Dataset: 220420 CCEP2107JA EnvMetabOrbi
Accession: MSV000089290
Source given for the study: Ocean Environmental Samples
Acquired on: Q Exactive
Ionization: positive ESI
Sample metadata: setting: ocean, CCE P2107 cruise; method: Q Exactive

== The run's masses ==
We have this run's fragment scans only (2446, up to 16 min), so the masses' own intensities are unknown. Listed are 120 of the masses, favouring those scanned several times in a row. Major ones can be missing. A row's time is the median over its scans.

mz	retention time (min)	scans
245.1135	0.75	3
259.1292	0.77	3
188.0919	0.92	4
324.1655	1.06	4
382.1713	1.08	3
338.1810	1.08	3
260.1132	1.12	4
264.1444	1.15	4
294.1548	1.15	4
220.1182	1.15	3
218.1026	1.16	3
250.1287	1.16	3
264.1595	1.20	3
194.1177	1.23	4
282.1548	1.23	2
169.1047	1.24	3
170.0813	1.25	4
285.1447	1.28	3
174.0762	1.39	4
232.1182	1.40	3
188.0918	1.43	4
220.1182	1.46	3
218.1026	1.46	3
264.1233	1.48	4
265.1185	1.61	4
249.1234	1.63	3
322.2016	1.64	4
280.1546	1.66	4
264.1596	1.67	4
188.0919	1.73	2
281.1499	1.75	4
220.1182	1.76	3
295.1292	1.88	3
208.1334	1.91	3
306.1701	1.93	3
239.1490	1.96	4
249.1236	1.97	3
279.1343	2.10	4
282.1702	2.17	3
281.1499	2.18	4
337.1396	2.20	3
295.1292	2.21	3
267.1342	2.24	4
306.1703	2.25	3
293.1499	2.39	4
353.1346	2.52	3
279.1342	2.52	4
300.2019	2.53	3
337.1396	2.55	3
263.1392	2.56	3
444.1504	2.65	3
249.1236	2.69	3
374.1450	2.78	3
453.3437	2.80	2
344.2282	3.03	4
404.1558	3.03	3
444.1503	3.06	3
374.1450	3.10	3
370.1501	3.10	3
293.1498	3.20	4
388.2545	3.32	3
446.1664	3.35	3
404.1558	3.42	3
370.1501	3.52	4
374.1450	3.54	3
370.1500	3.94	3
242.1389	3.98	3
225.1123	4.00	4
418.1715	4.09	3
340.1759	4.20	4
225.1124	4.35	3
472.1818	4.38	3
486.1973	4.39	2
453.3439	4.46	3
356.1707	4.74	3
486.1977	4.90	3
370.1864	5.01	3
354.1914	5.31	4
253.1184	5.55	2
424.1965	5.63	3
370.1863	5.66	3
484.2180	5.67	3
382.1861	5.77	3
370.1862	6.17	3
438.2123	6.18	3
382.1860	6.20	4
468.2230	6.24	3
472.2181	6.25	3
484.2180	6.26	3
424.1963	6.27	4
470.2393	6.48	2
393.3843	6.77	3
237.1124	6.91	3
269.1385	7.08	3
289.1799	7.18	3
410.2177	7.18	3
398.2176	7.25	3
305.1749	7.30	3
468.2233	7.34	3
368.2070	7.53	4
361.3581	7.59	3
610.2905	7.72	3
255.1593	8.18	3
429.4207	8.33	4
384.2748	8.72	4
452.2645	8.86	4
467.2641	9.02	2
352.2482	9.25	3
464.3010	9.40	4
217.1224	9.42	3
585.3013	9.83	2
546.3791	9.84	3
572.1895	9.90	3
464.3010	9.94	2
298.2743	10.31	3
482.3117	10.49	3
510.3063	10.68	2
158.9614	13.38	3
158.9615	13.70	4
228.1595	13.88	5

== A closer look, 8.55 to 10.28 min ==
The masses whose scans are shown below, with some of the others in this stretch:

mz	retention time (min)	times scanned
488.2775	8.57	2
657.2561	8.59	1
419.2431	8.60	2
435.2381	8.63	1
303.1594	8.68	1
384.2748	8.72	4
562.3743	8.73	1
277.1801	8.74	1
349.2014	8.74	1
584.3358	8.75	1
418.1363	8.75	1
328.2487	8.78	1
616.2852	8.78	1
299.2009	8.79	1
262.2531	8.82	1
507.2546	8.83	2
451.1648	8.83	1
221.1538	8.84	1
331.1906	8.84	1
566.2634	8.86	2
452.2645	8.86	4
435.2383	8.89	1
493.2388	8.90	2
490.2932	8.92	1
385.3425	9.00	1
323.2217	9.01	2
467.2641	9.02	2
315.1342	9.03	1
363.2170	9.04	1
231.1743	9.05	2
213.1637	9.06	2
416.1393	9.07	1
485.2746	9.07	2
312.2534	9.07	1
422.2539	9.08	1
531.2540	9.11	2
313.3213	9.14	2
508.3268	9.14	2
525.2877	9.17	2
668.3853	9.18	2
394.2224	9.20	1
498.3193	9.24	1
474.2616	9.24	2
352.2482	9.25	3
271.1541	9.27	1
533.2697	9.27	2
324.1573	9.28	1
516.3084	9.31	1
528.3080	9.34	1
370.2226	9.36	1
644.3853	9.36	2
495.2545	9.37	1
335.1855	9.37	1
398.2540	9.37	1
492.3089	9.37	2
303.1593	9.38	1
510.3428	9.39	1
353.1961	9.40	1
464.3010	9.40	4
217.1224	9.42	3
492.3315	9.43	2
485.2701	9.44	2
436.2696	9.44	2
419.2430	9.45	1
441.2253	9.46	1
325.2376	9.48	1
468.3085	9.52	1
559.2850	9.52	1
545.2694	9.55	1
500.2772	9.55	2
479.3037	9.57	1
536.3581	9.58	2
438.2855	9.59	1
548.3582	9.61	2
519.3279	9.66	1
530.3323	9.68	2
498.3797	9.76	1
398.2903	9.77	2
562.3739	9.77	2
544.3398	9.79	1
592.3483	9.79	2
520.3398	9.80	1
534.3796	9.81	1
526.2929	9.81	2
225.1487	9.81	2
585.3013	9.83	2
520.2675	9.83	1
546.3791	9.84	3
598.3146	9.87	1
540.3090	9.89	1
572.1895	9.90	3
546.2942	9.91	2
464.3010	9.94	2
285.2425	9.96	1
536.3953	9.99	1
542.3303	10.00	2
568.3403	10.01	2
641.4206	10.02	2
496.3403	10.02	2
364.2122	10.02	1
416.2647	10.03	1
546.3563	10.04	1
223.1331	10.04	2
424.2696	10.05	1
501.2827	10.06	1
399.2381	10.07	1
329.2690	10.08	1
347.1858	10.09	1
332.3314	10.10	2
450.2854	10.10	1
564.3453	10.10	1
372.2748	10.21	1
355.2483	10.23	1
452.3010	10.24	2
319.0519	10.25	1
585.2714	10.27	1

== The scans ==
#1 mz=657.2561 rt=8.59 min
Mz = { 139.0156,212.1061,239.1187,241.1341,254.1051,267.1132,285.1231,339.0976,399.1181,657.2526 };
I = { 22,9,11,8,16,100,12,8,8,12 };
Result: Ion C35H37N4O9+, likely [M+H]+ of C35H36N4O9; structure open.
Peaks:
- 657.2526: C35H37N4O9+ precursor
- 399.1181: C20H19N2O7+
- 339.0976: C18H15N2O5+
- 285.1231: C16H17N2O3+
- 267.1132: C16H15N2O2+
- 254.1051: C15H14N2O2+•
- 241.1341: C15H17N2O+
- 239.1187: C15H15N2O+

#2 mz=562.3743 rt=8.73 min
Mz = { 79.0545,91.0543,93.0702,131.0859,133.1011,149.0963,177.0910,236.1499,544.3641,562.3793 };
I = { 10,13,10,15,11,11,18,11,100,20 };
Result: The ion is C32H52NO7+. This scan alone may not settle the call.
Peaks:
- 562.3793: C32H52NO7+ precursor
- 544.3641: C32H50NO6+ (loss of H2O)
- 236.1499: C10H22NO5+
- 177.0910: C11H13O2+
- 149.0963: C10H13O+
- 131.0859: C10H11+
- 93.0702: C7H9+
- 91.0543: C7H7+
- 79.0545: C6H7+

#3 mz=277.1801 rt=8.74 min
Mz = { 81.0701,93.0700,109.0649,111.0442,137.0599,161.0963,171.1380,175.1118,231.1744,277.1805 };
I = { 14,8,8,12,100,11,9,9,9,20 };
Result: The ion is C17H25O3+.
Peaks:
- 277.1805: C17H25O3+ precursor
- 231.1744: C16H23O+ (loss of CH2O2)
- 175.1118: C12H15O+
- 171.1380: C10H19O2+
- 161.0963: C11H13O+
- 137.0599: C8H9O2+
- 111.0442: C6H7O2+
- 109.0649: C7H9O+
- 93.0700: C7H9+
- 81.0701: C6H9+

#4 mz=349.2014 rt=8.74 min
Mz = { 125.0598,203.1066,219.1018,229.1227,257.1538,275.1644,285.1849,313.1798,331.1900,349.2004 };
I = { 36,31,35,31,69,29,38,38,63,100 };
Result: Ion C20H29O5+, likely [M+H]+ of C20H28O5; structure open.
Peaks:
- 349.2004: C20H29O5+ precursor
- 331.1900: C20H27O4+ (loss of H2O)
- 313.1798: C20H25O3+ (loss of 2 H2O)
- 285.1849: C19H25O2+ (loss of CH2O2 + H2O)
- 275.1644: C17H23O3+ (loss of C3H6O2)
- 257.1538: C17H21O2+ (loss of C3H8O3)
- 229.1227: C15H17O2+
- 219.1018: C13H15O3+
- 203.1066: C13H15O2+
- 125.0598: C7H9O2+

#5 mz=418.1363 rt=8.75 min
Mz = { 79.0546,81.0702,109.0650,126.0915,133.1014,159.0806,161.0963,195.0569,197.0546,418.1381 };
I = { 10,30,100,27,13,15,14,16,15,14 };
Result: Fragments with one fitting formula: 126.0915 C7H12NO+, 109.0650 C7H9O+, 81.0702 C6H9+, 79.0546 C6H7+. Formula: undetermined. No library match.

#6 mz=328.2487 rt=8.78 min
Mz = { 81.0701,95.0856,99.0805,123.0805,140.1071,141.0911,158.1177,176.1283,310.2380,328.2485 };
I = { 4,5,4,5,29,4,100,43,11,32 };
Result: C18H33NO4, [M+H]+, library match (level 2). SMILES C1CCCC(=O)NC(CC(C)C)C(O)CC(=O)OC(C)CCC1.
Peaks:
- 328.2485: C18H34NO4+ precursor
- 310.2380: C18H32NO3+ (loss of H2O)
- 176.1283: C8H18NO3+
- 158.1177: C8H16NO2+
- 140.1071: C8H14NO+
- 123.0805: C8H11O+

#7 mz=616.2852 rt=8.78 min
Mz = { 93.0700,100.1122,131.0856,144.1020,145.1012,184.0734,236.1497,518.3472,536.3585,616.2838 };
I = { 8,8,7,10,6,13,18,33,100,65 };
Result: Fragments with one fitting formula: 145.1012 C11H13+, 144.1020 C7H14NO2+, 131.0856 C10H11+, 100.1122 C6H14N+, 93.0700 C7H9+. Formula: undetermined. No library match.

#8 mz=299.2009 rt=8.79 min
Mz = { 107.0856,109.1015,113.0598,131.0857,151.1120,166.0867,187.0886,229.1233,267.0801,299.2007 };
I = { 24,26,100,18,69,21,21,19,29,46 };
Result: The ion is C20H27O2+.
Peaks:
- 299.2007: C20H27O2+ precursor
- 229.1233: C15H17O2+ (loss of C5H10)
- 151.1120: C10H15O+
- 131.0857: C10H11+
- 113.0598: C6H9O2+
- 109.1015: C8H13+
- 107.0856: C8H11+

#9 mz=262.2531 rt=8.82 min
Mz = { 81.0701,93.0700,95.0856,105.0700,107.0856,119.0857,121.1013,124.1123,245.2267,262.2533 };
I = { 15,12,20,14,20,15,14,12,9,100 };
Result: The ion is C18H32N+.
Peaks:
- 262.2533: C18H32N+ precursor
- 245.2267: C18H29+ (loss of NH3)
- 124.1123: C8H14N+
- 121.1013: C9H13+
- 119.0857: C9H11+
- 107.0856: C8H11+
- 105.0700: C8H9+
- 95.0856: C7H11+
- 93.0700: C7H9+
- 81.0701: C6H9+

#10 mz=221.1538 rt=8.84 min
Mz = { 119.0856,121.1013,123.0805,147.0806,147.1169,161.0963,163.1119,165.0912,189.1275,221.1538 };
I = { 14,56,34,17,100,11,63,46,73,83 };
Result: The ion is C14H21O2+.
Peaks:
- 221.1538: C14H21O2+ precursor
- 189.1275: C13H17O+ (loss of CH4O)
- 165.0912: C10H13O2+ (loss of C4H8)
- 163.1119: C11H15O+ (loss of C3H6O)
- 161.0963: C11H13O+ (loss of C3H8O)
- 147.1169: C11H15+ (loss of C3H6O2)
- 147.0806: C10H11O+ (loss of C4H10O)
- 123.0805: C8H11O+ (loss of C6H10O)
- 121.1013: C9H13+
- 119.0856: C9H11+

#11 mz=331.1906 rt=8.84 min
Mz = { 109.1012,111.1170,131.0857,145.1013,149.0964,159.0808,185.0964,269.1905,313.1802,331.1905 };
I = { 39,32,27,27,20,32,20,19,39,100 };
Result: The ion is C20H27O4+.
Peaks:
- 331.1905: C20H27O4+ precursor
- 313.1802: C20H25O3+ (loss of H2O)
- 269.1905: C19H25O+ (loss of CH2O3)
- 185.0964: C13H13O+
- 159.0808: C11H11O+
- 149.0964: C10H13O+
- 145.1013: C11H13+
- 131.0857: C10H11+
- 111.1170: C8H15+
- 109.1012: C8H13+

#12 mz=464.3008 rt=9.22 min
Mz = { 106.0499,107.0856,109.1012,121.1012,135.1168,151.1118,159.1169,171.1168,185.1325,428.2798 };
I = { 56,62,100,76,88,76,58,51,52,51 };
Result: The ion is C26H42NO6+.
Peaks:
- 428.2798: C26H38NO4+ (loss of 2 H2O)
- 185.1325: C14H17+
- 171.1168: C13H15+
- 159.1169: C12H15+
- 151.1118: C10H15O+
- 135.1168: C10H15+
- 121.1012: C9H13+
- 109.1012: C8H13+
- 107.0856: C8H11+
- 106.0499: C3H8NO3+

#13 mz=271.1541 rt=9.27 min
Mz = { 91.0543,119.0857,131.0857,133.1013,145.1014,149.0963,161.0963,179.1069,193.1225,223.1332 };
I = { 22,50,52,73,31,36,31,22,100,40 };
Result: The ion is C14H23O5+.
Peaks:
- 223.1332: C13H19O3+ (loss of CH4O2)
- 193.1225: C12H17O2+ (loss of C2H6O3)
- 179.1069: C11H15O2+ (loss of C3H8O3)
- 161.0963: C11H13O+
- 149.0963: C10H13O+
- 145.1014: C11H13+
- 131.0857: C10H11+
- 119.0857: C9H11+
- 91.0543: C7H7+

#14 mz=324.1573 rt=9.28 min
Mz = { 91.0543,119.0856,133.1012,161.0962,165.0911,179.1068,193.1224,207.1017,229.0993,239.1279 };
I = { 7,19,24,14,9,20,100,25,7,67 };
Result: The ion is C14H27ClNO5+.
Peaks:
- 229.0993: C12H18ClO2+
- 193.1224: C12H17O2+
- 179.1068: C11H15O2+
- 165.0911: C10H13O2+
- 161.0962: C11H13O+
- 119.0856: C9H11+
- 91.0543: C7H7+

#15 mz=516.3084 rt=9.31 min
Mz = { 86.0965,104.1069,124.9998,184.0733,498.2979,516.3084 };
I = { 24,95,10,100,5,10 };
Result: Fragments are those of a lysophosphatidylcholine. Mass fits LPC 18:4, C26H46NO7P, as [M+H]+.
Peaks:
- 516.3084: C26H47NO7P+ precursor
- 498.2979: C26H45NO6P+ (loss of H2O)
- 184.0733: C5H15NO4P+
- 124.9998: C2H6O4P+
- 104.1069: C5H14NO+
- 86.0965: C5H12N+

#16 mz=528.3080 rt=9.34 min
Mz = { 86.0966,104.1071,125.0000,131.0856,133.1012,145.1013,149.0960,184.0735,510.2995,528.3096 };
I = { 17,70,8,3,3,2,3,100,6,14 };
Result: Lipid: LPC 19:5 (C27H46NO7P, [M+H]+).
Peaks:
- 528.3096: C27H47NO7P+ precursor
- 510.2995: C27H45NO6P+ (loss of H2O)
- 184.0735: C5H15NO4P+
- 125.0000: C2H6O4P+
- 104.1071: C5H14NO+
- 86.0966: C5H12N+

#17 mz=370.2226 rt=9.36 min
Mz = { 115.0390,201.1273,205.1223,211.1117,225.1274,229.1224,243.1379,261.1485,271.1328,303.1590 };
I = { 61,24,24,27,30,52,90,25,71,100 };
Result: Ion C19H32NO6+, likely [M+NH4]+ of C19H28O6; structure open.
Peaks:
- 303.1590: C18H23O4+
- 271.1328: C17H19O3+
- 261.1485: C16H21O3+
- 243.1379: C16H19O2+
- 225.1274: C16H17O+
- 205.1223: C13H17O2+
- 201.1273: C14H17O+
- 115.0390: C5H7O3+

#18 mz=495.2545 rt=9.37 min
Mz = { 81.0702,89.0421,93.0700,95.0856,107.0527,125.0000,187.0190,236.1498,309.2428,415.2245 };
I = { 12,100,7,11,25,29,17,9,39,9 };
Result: Ion formula probably C20H36N6NaO7+. This spectrum alone may not be enough to confirm it.

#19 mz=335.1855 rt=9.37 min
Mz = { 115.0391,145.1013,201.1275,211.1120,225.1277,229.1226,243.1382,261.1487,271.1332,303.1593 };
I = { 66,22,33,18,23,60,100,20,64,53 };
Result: Appears at about the same time as scan 17, and the two masses fit one molecule, C19H28O6, as [M+NH4]+ there and [M+H-H2O]+ here. The ion is then C19H27O5+.
Peaks:
- 303.1593: C18H23O4+ (loss of CH4O)
- 271.1332: C17H19O3+
- 261.1487: C16H21O3+ (loss of C3H6O2)
- 243.1382: C16H19O2+ (loss of C3H8O3)
- 229.1226: C15H17O2+
- 225.1277: C16H17O+
- 201.1275: C14H17O+
- 145.1013: C11H13+
- 115.0391: C5H7O3+

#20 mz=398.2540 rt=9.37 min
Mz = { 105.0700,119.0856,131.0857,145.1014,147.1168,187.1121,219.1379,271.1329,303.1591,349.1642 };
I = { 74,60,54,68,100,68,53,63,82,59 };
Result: Ion C21H36NO6+, likely [M+NH4]+ of C21H32O6; structure open.
Peaks:
- 303.1591: C18H23O4+
- 219.1379: C14H19O2+
- 187.1121: C13H15O+
- 147.1168: C11H15+
- 145.1014: C11H13+
- 131.0857: C10H11+
- 119.0856: C9H11+
- 105.0700: C8H9+

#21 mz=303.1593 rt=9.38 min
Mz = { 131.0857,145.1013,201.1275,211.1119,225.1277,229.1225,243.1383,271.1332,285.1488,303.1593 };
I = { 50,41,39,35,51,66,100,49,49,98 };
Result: The ion is C18H23O4+.
Peaks:
- 303.1593: C18H23O4+ precursor
- 285.1488: C18H21O3+ (loss of H2O)
- 271.1332: C17H19O3+ (loss of CH4O)
- 243.1383: C16H19O2+ (loss of C2H4O2)
- 229.1225: C15H17O2+ (loss of C3H6O2)
- 225.1277: C16H17O+ (loss of C2H6O3)
- 211.1119: C15H15O+ (loss of C3H8O3)
- 201.1275: C14H17O+
- 145.1013: C11H13+
- 131.0857: C10H11+

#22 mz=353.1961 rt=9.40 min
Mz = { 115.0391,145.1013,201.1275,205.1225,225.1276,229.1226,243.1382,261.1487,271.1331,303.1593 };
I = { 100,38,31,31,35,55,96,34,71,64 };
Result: Appears at about the same time as scan 17, and the two masses fit one molecule, C19H28O6, as [M+NH4]+ there and [M+H]+ here. The ion is then C19H29O6+.
Peaks:
- 303.1593: C18H23O4+
- 271.1331: C17H19O3+
- 261.1487: C16H21O3+ (loss of C3H8O3)
- 243.1382: C16H19O2+
- 225.1276: C16H17O+
- 205.1225: C13H17O2+
- 201.1275: C14H17O+
- 145.1013: C11H13+
- 115.0391: C5H7O3+

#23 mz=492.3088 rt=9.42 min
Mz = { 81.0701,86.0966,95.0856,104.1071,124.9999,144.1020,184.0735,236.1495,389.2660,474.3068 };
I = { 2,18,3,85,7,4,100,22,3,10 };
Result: LPC 16:2, C24H46NO7P, [M+H]+; lysophosphatidylcholine by its class-specific fragments.
Peaks:
- 184.0735: C5H15NO4P+
- 144.1020: C7H14NO2+
- 124.9999: C2H6O4P+
- 104.1071: C5H14NO+
- 86.0966: C5H12N+

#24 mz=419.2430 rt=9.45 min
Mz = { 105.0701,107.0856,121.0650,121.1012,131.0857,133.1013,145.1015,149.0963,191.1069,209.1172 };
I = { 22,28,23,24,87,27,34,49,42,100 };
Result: The ion is C24H35O6+.
Peaks:
- 209.1172: C12H17O3+
- 191.1069: C12H15O2+
- 149.0963: C10H13O+
- 145.1015: C11H13+
- 131.0857: C10H11+
- 121.1012: C9H13+
- 121.0650: C8H9O+
- 107.0856: C8H11+
- 105.0701: C8H9+

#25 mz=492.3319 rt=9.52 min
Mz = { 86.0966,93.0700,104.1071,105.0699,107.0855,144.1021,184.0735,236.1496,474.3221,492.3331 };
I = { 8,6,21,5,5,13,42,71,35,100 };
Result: Level 3: LDGTS 18:5 | C28H45NO6 | [M+H]+. The chain is known only by its carbons and double bonds.
Peaks:
- 492.3331: C28H46NO6+ precursor
- 474.3221: C28H44NO5+ (loss of H2O)
- 236.1496: C10H22NO5+
- 144.1021: C7H14NO2+
- 107.0855: C8H11+
- 105.0699: C8H9+
- 93.0700: C7H9+

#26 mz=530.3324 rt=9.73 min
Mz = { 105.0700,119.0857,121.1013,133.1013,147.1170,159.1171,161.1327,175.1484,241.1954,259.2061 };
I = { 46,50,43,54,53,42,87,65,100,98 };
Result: Ion C27H48NO9+, likely [M+NH4]+ of C27H44O9; structure open.
Peaks:
- 259.2061: C18H27O+
- 241.1954: C18H25+
- 175.1484: C13H19+
- 161.1327: C12H17+
- 159.1171: C12H15+
- 147.1170: C11H15+
- 121.1013: C9H13+
- 119.0857: C9H11+
- 105.0700: C8H9+

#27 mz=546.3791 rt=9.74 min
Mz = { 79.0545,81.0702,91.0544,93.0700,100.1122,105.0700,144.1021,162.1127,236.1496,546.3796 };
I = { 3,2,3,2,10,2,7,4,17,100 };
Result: LDGTS 22:6, C32H51NO6, [M+H]+; lyso-DGTS or lyso-DGTA betaine lipid by its class-specific fragments.
Peaks:
- 546.3796: C32H52NO6+ precursor
- 236.1496: C10H22NO5+
- 162.1127: C7H16NO3+
- 144.1021: C7H14NO2+
- 105.0700: C8H9+
- 100.1122: C6H14N+
- 93.0700: C7H9+
- 91.0544: C7H7+
- 81.0702: C6H9+
- 79.0545: C6H7+

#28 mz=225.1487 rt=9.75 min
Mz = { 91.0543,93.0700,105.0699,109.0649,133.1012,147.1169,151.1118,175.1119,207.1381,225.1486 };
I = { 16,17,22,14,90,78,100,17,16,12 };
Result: Ion C13H21O3+, likely [M+H]+ of C13H20O3; structure open.
Chance of each structure for C13H20O3 [M+H]+:
- Methyl jasmonate, CCC=CCC1C(=O)CCC1CC(=O)OC, p=0.22
- something else, p=0.78
Peaks:
- 225.1486: C13H21O3+ precursor
- 207.1381: C13H19O2+ (loss of H2O)
- 175.1119: C12H15O+
- 151.1118: C10H15O+ (loss of C3H6O2)
- 147.1169: C11H15+ (loss of C2H6O3)
- 109.0649: C7H9O+
- 105.0699: C8H9+
- 93.0700: C7H9+
- 91.0543: C7H7+

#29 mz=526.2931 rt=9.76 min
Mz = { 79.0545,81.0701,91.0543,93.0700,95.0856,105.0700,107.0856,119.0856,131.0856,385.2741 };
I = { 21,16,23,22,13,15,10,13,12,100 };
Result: The ion is C27H45NO7P+. Likely class: Glycerophospholipids.
Peaks:
- 385.2741: C25H37O3+
- 131.0856: C10H11+
- 119.0856: C9H11+
- 107.0856: C8H11+
- 105.0700: C8H9+
- 95.0856: C7H11+
- 93.0700: C7H9+
- 91.0543: C7H7+
- 81.0701: C6H9+
- 79.0545: C6H7+

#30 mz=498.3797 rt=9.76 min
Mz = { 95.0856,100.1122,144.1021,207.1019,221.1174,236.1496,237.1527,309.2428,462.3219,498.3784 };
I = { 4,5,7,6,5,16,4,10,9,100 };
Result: [M+H]+ of LDGTS 18:2, C28H51NO6 (rule-based lipid annotation).
Peaks:
- 498.3784: C28H52NO6+ precursor
- 309.2428: C19H33O3+
- 236.1496: C10H22NO5+
- 221.1174: C13H17O3+
- 207.1019: C12H15O3+
- 144.1021: C7H14NO2+
- 100.1122: C6H14N+
- 95.0856: C7H11+

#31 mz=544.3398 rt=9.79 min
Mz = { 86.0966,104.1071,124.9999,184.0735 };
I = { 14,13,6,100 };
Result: Fragments are those of a lysophosphatidylcholine. Mass fits LPC 20:4, C28H50NO7P, as [M+H]+. The chain is known only by its carbons and double bonds.
Peaks:
- 184.0735: C5H15NO4P+
- 124.9999: C2H6O4P+
- 104.1071: C5H14NO+
- 86.0966: C5H12N+

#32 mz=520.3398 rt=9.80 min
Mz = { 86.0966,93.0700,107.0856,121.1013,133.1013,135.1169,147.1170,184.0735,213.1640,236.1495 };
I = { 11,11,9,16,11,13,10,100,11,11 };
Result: Level 3: LPC 18:2 | C26H50NO7P | [M+H]+.
Peaks:
- 213.1640: C16H21+
- 184.0735: C5H15NO4P+
- 147.1170: C11H15+
- 135.1169: C10H15+
- 121.1013: C9H13+
- 107.0856: C8H11+
- 93.0700: C7H9+
- 86.0966: C5H12N+

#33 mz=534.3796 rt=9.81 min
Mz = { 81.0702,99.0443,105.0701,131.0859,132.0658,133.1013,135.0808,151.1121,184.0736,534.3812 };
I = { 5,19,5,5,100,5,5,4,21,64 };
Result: Ion formula probably C31H52NO6+.
Peaks:
- 534.3812: C31H52NO6+ precursor
- 151.1121: C10H15O+
- 135.0808: C9H11O+
- 132.0658: C5H10NO3+
- 131.0859: C10H11+
- 105.0701: C8H9+
- 99.0443: C5H7O2+
- 81.0702: C6H9+

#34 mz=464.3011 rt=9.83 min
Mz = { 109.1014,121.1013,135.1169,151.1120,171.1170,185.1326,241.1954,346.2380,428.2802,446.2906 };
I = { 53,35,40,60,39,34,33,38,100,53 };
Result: The ion is C26H42NO6+.
Peaks:
- 446.2906: C26H40NO5+ (loss of H2O)
- 428.2802: C26H38NO4+ (loss of 2 H2O)
- 346.2380: C21H32NO3+
- 241.1954: C18H25+
- 185.1326: C14H17+
- 171.1170: C13H15+
- 151.1120: C10H15O+
- 135.1169: C10H15+
- 121.1013: C9H13+
- 109.1014: C8H13+

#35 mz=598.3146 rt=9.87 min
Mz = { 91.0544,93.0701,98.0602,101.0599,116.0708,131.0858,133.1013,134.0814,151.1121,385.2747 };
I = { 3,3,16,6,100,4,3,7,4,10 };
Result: Formula candidates: C30H49NO9P+, score 0.59. The first would be C30H48NO9P as [M+H]+. Assuming C30H49NO9P+: fragment formulas: 385.2747 C25H37O3+, 134.0814 C5H12NO3+, 116.0708 C5H10NO2+, 101.0599 C5H9O2+, 98.0602 C5H8NO+. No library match.

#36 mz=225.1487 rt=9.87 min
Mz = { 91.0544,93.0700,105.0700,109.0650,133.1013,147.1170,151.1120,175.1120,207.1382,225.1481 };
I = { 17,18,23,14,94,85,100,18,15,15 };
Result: The ion is C13H21O3+.
Peaks:
- 225.1481: C13H21O3+ precursor
- 207.1382: C13H19O2+ (loss of H2O)
- 175.1120: C12H15O+
- 151.1120: C10H15O+ (loss of C3H6O2)
- 147.1170: C11H15+ (loss of C2H6O3)
- 109.0650: C7H9O+
- 105.0700: C8H9+
- 93.0700: C7H9+
- 91.0544: C7H7+

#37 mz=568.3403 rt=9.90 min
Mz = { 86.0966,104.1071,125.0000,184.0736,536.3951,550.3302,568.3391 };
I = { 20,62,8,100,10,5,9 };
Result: Lipid: LPC 22:6 (C30H50NO7P, [M+H]+). Double-bond position and branching are not determined.
Peaks:
- 568.3391: C30H51NO7P+ precursor
- 550.3302: C30H49NO6P+ (loss of H2O)
- 184.0736: C5H15NO4P+
- 125.0000: C2H6O4P+
- 104.1071: C5H14NO+
- 86.0966: C5H12N+

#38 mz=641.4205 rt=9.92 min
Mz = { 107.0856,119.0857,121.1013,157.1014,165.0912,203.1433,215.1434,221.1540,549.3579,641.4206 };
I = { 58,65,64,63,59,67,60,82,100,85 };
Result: The ion is C42H57O5+. Likely class: Prenol lipids.
Chance of each structure for C42H58O6 [M+H-H2O]+:
- Fucoxanthin, CC(=O)OC1CC(C)(C)C(=C=CC(C)=CC=CC(C)=CC=CC=C(C)C=CC=C(C)C(=O)CC23OC2(C)CC(O)CC3(C)C)C(C)(O)C1, p=0.23
- something else, p=0.77
Peaks:
- 641.4206: C42H57O5+ precursor
- 549.3579: C35H49O5+ (loss of C7H8)
- 221.1540: C14H21O2+
- 215.1434: C15H19O+
- 203.1433: C14H19O+
- 165.0912: C10H13O2+
- 157.1014: C12H13+
- 121.1013: C9H13+
- 119.0857: C9H11+
- 107.0856: C8H11+

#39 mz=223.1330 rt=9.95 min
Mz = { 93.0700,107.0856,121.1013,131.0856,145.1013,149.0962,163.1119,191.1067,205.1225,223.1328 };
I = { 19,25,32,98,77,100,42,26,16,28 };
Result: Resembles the [M+H]+ spectrum of Methyl jasmonate (CCC=CCC1C(=O)CCC1CC(=O)OC, m/z 225.1485); the precursor differs by -H2. That gives C13H18O3 ([M+H]+). Suggests two fewer hydrogens (one more ring or double bond). Treat the relationship as a lead only.
Peaks:
- 223.1328: C13H19O3+ precursor
- 205.1225: C13H17O2+ (loss of H2O)
- 191.1067: C12H15O2+ (loss of CH4O)
- 163.1119: C11H15O+ (loss of C2H4O2)
- 149.0962: C10H13O+ (loss of C3H6O2)
- 145.1013: C11H13+ (loss of C2H6O3)
- 131.0856: C10H11+ (loss of C3H8O3)
- 121.1013: C9H13+
- 107.0856: C8H11+
- 93.0700: C7H9+

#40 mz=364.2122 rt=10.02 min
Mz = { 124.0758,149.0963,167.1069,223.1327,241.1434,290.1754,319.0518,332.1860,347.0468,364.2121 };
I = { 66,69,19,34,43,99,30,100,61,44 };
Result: Ion C20H30NO5+, likely [M+H]+ of C20H29NO5; structure open.
Peaks:
- 364.2121: C20H30NO5+ precursor
- 332.1860: C19H26NO4+ (loss of CH4O)
- 290.1754: C17H24NO3+ (loss of C3H6O2)
- 241.1434: C13H21O4+
- 223.1327: C13H19O3+
- 167.1069: C10H15O2+
- 149.0963: C10H13O+
- 124.0758: C7H10NO+

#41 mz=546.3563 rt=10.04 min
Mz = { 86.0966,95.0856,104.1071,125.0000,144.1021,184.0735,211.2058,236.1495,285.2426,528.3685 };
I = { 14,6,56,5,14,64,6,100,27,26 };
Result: Level 3: LPC 20:3 | C28H52NO7P | [M+H]+.
Peaks:
- 285.2426: C17H33O3+
- 211.2058: C14H27O+
- 184.0735: C5H15NO4P+
- 144.1021: C7H14NO2+
- 125.0000: C2H6O4P+
- 104.1071: C5H14NO+
- 95.0856: C7H11+
- 86.0966: C5H12N+

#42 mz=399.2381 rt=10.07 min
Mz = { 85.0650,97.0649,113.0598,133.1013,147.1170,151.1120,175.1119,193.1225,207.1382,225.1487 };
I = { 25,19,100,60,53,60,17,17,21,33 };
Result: Ion C21H35O7+, likely [M+H]+ of C21H34O7; structure open.
Peaks:
- 225.1487: C13H21O3+
- 207.1382: C13H19O2+
- 193.1225: C12H17O2+
- 175.1119: C12H15O+
- 151.1120: C10H15O+
- 147.1170: C11H15+
- 113.0598: C6H9O2+
- 97.0649: C6H9O+
- 85.0650: C5H9O+

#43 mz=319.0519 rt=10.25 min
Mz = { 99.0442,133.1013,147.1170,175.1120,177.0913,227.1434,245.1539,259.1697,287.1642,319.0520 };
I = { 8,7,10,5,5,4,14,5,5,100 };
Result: Fragments with one fitting formula: 99.0442 C5H7O2+. Formula: undetermined. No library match.

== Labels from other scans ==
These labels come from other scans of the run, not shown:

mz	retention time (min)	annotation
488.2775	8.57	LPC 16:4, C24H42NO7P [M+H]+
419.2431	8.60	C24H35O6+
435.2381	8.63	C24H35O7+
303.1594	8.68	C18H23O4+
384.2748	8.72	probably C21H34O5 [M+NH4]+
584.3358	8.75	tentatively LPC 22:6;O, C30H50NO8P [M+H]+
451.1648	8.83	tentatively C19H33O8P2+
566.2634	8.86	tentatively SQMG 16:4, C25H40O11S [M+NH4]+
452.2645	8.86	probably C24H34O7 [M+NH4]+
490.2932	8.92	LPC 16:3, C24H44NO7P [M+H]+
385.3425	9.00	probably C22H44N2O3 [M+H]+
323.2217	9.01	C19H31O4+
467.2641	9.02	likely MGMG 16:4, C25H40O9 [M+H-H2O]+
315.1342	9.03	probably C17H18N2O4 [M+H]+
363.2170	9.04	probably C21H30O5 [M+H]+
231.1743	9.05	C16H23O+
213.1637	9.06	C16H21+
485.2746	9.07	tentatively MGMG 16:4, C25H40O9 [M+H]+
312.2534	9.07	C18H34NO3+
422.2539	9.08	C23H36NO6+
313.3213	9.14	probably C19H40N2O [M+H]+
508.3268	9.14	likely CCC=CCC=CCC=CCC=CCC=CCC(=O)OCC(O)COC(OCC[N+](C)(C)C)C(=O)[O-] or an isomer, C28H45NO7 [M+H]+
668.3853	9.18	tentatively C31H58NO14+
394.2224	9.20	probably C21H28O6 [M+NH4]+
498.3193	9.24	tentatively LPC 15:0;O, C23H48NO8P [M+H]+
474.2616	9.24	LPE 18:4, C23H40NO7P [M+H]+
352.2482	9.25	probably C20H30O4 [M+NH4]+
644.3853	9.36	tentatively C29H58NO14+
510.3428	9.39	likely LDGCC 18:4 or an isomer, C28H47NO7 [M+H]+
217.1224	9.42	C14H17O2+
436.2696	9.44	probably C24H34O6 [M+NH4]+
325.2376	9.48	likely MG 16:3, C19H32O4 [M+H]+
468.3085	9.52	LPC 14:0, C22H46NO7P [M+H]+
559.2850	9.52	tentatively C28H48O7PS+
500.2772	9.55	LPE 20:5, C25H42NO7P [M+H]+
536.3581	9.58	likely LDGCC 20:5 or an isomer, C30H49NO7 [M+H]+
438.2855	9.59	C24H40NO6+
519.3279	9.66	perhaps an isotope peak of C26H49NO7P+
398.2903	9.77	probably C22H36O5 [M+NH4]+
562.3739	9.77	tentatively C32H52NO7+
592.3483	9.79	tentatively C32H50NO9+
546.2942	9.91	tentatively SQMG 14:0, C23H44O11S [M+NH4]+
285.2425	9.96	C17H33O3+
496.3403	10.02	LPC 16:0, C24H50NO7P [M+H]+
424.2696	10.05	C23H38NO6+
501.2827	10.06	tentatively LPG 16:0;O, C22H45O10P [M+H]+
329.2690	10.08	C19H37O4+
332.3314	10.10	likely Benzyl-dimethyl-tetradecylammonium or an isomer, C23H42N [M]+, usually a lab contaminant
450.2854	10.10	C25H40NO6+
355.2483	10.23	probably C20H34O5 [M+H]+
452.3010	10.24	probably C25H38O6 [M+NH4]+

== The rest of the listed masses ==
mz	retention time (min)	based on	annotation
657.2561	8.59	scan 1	probably C35H36N4O9 [M+H]+
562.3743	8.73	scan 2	probably C32H52NO7+
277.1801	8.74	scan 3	C17H25O3+
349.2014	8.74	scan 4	probably C20H28O5 [M+H]+
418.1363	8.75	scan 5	unknown
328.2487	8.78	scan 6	putatively CC(C)CC1NC(=O)CCCCCCCC(C)OC(=O)CC1O, C18H33NO4 [M+H]+
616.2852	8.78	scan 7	unknown
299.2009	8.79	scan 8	C20H27O2+
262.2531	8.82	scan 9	C18H32N+
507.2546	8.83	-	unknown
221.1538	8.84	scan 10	C14H21O2+
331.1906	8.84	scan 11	C20H27O4+
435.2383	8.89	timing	probably [M+H]+ of the molecule that gives 452.2645 (C24H34O7)
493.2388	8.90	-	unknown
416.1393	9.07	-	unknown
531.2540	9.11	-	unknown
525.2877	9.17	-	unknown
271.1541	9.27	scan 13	C14H23O5+
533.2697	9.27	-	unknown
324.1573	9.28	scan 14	C14H27ClNO5+
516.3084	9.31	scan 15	LPC 18:4, C26H46NO7P [M+H]+
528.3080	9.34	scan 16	LPC 19:5, C27H46NO7P [M+H]+
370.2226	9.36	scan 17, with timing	probably [M+NH4]+ of the molecule that gives 353.1961 (C19H28O6)
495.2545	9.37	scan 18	tentatively C20H36N6NaO7+
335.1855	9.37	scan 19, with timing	probably [M+H-H2O]+ of the molecule that gives 353.1961 (C19H28O6)
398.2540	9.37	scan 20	probably C21H32O6 [M+NH4]+
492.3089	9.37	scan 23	LPC 16:2, C24H46NO7P [M+H]+
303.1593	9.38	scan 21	C18H23O4+
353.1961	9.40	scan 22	probably C19H28O6 [M+H]+
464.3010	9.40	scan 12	C26H42NO6+
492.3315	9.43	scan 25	LDGTS 18:5, C28H45NO6 [M+H]+
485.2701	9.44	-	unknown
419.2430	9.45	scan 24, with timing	probably [M+H]+ of the molecule that gives 436.2696 (C24H34O6)
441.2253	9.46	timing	probably [M+Na]+ of the molecule that gives 436.2696 (C24H34O6)
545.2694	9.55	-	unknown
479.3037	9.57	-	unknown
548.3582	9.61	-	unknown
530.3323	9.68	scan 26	probably C27H44O9 [M+NH4]+
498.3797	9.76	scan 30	LDGTS 18:2, C28H51NO6 [M+H]+
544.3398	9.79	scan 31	LPC 20:4, C28H50NO7P [M+H]+
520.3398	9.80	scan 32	LPC 18:2, C26H50NO7P [M+H]+
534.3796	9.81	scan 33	tentatively C31H52NO6+
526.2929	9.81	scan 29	C27H45NO7P+
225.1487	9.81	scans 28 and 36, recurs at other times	probably C13H20O3 [M+H]+ (perhaps background, or a peak's tail)
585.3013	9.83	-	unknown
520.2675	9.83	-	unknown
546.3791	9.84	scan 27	LDGTS 22:6, C32H51NO6 [M+H]+
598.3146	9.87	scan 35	unknown
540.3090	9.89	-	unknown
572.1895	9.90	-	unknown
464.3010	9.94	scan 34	C26H42NO6+
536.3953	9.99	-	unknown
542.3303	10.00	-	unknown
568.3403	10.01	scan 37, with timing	LPC 22:6, C30H50NO7P [M+H]+, though it may just be [M+Na]+ of the molecule that gives 546.3563 (LPC 20:3)
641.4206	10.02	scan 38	C42H57O5+
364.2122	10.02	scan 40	probably C20H29NO5 [M+H]+
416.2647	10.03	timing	probably [M+NH4]+ of the molecule that gives 399.2381 (C21H34O7)
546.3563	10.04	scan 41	LPC 20:3, C28H52NO7P [M+H]+
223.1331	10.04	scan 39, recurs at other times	probably C13H18O3 [M+H]+ (perhaps background, or a peak's tail)
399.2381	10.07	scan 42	probably C21H34O7 [M+H]+
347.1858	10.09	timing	probably [M+H-NH3]+ of the molecule that gives 364.2122 (C20H29NO5)
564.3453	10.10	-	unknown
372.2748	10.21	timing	probably [M+NH4]+ of the molecule that gives 355.2483 (C20H34O5)
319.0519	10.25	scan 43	unknown
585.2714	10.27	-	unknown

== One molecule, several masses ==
- At 8.86 min, 2 masses probably come from one molecule, C24H34O7: 452.2645 [M+NH4]+ and 435.2383 [M+H]+.
- At 9.40 min, 3 masses probably come from one molecule, C19H28O6: 353.1961 [M+H]+, 370.2226 [M+NH4]+ and 335.1855 [M+H-H2O]+.
- At 9.44 min, 3 masses probably come from one molecule, C24H34O6: 436.2696 [M+NH4]+, 419.2430 [M+H]+ and 441.2253 [M+Na]+.
- At 10.02 min, 2 masses probably come from one molecule, C20H29NO5: 364.2122 [M+H]+ and 347.1858 [M+H-NH3]+.
- At 10.07 min, 2 masses probably come from one molecule, C21H34O7: 399.2381 [M+H]+ and 416.2647 [M+NH4]+.
- At 10.23 min, 2 masses probably come from one molecule, C20H34O5: 355.2483 [M+H]+ and 372.2748 [M+NH4]+.